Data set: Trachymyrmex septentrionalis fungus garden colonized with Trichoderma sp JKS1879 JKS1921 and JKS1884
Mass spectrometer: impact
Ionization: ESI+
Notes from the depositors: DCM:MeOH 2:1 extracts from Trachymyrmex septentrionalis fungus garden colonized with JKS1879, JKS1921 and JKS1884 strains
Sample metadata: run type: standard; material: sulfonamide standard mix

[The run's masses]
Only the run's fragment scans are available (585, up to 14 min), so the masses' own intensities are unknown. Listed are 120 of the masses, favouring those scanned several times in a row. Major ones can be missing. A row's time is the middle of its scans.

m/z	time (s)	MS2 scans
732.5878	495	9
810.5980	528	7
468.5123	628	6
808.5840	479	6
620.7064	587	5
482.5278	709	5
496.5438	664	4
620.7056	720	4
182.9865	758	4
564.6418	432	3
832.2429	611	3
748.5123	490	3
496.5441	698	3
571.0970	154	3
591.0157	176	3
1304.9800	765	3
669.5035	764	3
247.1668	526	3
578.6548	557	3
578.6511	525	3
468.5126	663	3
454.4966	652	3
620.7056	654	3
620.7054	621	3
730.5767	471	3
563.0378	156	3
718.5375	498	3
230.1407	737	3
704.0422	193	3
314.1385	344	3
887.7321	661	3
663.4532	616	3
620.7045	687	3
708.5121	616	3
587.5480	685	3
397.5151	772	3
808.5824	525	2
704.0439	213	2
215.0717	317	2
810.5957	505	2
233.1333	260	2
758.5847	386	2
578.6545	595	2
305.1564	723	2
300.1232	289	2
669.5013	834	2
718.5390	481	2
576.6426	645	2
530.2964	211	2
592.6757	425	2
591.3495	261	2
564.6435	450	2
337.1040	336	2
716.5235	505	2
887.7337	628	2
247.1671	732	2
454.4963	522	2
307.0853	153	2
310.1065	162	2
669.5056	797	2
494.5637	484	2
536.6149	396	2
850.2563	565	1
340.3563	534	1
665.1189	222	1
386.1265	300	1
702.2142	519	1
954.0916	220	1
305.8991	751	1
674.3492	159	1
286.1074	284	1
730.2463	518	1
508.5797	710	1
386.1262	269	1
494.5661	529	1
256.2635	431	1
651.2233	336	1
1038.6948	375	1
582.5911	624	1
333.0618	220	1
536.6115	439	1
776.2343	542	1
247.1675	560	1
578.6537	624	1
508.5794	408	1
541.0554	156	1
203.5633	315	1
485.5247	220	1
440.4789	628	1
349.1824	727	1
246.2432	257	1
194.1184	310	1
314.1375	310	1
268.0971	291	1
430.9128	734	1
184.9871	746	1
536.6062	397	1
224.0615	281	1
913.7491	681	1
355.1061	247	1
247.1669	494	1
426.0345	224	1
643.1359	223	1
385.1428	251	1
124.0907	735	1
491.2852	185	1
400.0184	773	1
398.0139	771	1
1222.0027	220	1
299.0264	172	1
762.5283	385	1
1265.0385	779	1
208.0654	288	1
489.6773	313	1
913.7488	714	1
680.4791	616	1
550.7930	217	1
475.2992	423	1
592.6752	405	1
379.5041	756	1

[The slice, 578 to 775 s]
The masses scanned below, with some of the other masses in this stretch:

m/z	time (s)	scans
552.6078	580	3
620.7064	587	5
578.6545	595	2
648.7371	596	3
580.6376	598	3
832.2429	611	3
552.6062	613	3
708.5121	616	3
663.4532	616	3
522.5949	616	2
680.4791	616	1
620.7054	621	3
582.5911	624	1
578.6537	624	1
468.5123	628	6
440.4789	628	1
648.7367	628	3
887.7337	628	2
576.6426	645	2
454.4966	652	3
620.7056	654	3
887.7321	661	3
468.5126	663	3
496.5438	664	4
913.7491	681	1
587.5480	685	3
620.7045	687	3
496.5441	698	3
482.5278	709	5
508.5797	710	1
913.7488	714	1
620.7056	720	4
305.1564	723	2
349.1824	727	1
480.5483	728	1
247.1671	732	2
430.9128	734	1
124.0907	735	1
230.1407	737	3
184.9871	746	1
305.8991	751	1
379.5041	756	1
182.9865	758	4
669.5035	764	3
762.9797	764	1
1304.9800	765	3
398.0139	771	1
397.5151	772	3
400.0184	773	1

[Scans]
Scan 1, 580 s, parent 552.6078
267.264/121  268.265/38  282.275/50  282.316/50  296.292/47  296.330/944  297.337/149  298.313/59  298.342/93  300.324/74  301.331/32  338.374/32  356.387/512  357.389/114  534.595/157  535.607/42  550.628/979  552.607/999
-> Tentative composition C37H78NO+.

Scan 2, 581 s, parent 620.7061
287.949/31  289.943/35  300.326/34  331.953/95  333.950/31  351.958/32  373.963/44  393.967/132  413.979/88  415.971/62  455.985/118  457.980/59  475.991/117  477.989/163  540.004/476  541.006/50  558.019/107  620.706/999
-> Reads as inorganic or metal-containing ion.

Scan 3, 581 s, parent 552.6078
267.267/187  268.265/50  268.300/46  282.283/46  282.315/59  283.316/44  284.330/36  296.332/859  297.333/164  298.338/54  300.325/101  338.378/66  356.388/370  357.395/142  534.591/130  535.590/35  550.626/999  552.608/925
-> Tentative composition C37H78NO+.

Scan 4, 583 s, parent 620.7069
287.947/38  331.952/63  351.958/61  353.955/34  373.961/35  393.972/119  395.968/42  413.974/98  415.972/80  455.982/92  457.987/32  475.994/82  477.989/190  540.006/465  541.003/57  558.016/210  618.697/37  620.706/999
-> Reads as inorganic or metal-containing ion.

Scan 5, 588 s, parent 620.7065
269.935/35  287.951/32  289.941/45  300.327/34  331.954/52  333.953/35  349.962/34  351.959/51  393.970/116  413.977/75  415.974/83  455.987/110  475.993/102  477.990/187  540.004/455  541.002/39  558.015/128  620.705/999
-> Reads as inorganic or metal-containing ion.

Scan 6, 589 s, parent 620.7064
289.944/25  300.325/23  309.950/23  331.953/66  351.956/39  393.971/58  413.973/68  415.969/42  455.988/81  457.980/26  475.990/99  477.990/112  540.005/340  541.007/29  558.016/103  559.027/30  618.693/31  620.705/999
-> Reads as inorganic or metal-containing ion.

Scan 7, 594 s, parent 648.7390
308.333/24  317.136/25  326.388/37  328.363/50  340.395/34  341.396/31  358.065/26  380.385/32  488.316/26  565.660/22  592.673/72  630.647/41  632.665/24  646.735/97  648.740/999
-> Tentative composition C45H94N+. A better scan would help confirm this.

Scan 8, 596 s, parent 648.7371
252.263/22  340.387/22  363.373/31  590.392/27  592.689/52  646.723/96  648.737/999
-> Tentative composition C45H94N+.

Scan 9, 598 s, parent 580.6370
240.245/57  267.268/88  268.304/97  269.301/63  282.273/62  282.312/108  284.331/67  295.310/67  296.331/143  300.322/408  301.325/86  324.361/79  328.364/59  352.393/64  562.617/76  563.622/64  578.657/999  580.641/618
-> Tentative composition C39H82NO+. A better scan would help confirm this.

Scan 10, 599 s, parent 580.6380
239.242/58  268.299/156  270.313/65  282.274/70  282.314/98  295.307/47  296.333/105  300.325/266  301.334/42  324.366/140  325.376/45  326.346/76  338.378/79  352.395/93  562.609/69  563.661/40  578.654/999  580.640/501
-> Tentative composition C39H82NO+. A better scan would help confirm this.

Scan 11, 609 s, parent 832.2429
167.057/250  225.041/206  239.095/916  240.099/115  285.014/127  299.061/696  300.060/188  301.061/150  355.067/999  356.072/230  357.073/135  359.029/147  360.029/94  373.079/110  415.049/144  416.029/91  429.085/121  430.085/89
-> Reads as siloxane background ion.

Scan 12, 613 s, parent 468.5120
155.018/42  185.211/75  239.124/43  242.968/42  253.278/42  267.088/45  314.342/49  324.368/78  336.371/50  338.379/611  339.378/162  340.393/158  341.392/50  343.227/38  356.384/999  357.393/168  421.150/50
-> Ion formula C31H66NO+; adduct and structure open. A better scan would help confirm this. Some main peaks are unassigned, so the spectrum may be mixed.

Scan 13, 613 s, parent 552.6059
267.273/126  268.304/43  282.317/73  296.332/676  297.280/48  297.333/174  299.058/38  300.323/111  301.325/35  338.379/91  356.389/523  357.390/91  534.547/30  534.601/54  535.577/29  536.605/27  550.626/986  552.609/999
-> Tentative composition C37H78NO+.

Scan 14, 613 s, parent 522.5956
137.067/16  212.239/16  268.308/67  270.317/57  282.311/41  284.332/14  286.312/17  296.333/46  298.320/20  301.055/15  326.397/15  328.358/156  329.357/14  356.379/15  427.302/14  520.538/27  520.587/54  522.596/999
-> Tentative composition C36H76N+.

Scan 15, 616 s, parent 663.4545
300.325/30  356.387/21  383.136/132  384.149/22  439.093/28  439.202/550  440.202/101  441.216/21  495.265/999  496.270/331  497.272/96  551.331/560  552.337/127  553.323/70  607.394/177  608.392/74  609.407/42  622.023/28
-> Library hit: Tris(2,4-di-tert-butylphenyl)phosphate; C42H63O4P; [M+H]+; CC(C)(C)c1ccc(OP(=O)(Oc2ccc(C(C)(C)C)cc2C(C)(C)C)Oc2ccc(C(C)(C)C)cc2C(C)(C)C)c(C(C)(C)C)c1. Class: Organic acids and derivatives > Organic phosphoric acids and derivatives.
Assigned peaks:
m/z 439.202 C26H32O4P+
m/z 495.265 C30H40O4P+
m/z 551.331 C34H48O4P+
m/z 552.337 C34H49O4P+•
m/z 607.394 C38H56O4P+ (loss of C4H8)

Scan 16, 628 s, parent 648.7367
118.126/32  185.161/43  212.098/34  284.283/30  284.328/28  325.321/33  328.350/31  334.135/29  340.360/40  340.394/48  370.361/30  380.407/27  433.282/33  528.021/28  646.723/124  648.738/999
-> Tentative composition C45H94N+.

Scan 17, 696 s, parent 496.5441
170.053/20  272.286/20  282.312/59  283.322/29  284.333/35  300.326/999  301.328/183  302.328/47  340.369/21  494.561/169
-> Ion formula C33H70NO+; adduct and structure open.
Assigned peaks:
m/z 300.326 C19H42NO+

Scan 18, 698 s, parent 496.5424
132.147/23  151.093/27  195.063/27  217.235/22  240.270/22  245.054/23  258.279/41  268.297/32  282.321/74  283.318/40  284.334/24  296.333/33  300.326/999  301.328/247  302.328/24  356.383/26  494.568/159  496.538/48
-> Ion formula C33H70NO+; adduct and structure open.
Assigned peaks:
m/z 258.279 C16H36NO+
m/z 300.326 C19H42NO+

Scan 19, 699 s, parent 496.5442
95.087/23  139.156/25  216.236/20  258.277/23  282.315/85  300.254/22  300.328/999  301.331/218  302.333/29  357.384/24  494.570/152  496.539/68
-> Ion formula C33H70NO+; adduct and structure open.
Assigned peaks:
m/z 282.315 C19H40N+
m/z 300.328 C19H42NO+

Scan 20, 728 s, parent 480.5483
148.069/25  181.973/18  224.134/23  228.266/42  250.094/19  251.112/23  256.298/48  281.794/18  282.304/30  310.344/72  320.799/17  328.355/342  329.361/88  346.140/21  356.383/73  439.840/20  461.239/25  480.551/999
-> Tentative composition C33H70N+. A better scan would help confirm this.

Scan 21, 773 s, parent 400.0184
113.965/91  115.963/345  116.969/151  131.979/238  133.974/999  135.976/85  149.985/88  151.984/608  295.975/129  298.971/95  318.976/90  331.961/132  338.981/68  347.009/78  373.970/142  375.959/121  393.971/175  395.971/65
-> Reads as inorganic or metal-containing ion.

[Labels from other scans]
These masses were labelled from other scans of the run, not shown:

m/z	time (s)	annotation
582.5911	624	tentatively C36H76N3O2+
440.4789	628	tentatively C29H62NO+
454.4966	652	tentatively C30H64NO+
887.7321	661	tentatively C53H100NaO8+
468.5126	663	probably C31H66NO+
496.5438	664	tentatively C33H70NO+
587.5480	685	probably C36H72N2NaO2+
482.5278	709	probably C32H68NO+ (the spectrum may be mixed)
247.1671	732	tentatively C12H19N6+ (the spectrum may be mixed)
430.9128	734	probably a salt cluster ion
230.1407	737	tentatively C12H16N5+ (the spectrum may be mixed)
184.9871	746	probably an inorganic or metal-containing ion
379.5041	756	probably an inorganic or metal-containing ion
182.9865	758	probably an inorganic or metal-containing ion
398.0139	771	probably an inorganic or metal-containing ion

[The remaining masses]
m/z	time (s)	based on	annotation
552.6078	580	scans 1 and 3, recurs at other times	tentatively C37H78NO+ (perhaps background, or a peak's tail)
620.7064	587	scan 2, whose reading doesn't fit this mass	no label
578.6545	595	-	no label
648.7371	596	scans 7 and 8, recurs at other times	tentatively C45H94N+ (perhaps background, or a peak's tail)
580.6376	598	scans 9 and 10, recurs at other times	tentatively C39H82NO+ (perhaps background, or a peak's tail)
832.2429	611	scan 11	probably a siloxane background ion
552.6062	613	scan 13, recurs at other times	tentatively C37H78NO+ (perhaps background, or a peak's tail)
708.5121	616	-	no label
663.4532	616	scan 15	putatively Tris(2,4-di-tert-butylphenyl)phosphate, C42H63O4P [M+H]+, usually a lab contaminant
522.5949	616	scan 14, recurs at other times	tentatively C36H76N+ (perhaps background, or a peak's tail)
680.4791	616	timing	probably [M+NH4]+ of the molecule that gives 663.4532 (putatively Tris(2,4-di-tert-butylphenyl)phosphate), usually a lab contaminant
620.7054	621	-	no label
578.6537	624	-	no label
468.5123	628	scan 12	probably C31H66NO+ (the spectrum may be mixed)
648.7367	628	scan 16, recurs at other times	tentatively C45H94N+ (perhaps background, or a peak's tail)
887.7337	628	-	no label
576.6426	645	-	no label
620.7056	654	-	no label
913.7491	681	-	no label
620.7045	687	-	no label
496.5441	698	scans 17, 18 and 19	C33H70NO+
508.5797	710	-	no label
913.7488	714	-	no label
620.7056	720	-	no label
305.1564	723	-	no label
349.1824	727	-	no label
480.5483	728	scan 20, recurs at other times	tentatively C33H70N+ (perhaps background, or a peak's tail)
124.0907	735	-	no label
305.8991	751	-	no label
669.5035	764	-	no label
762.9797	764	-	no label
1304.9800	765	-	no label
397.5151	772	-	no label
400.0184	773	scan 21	probably an inorganic or metal-containing ion

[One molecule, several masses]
- At 616 s, 2 masses probably come from one molecule, putatively Tris(2,4-di-tert-butylphenyl)phosphate (C42H63O4P), usually a lab contaminant: 663.4532 [M+H]+ and 680.4791 [M+NH4]+.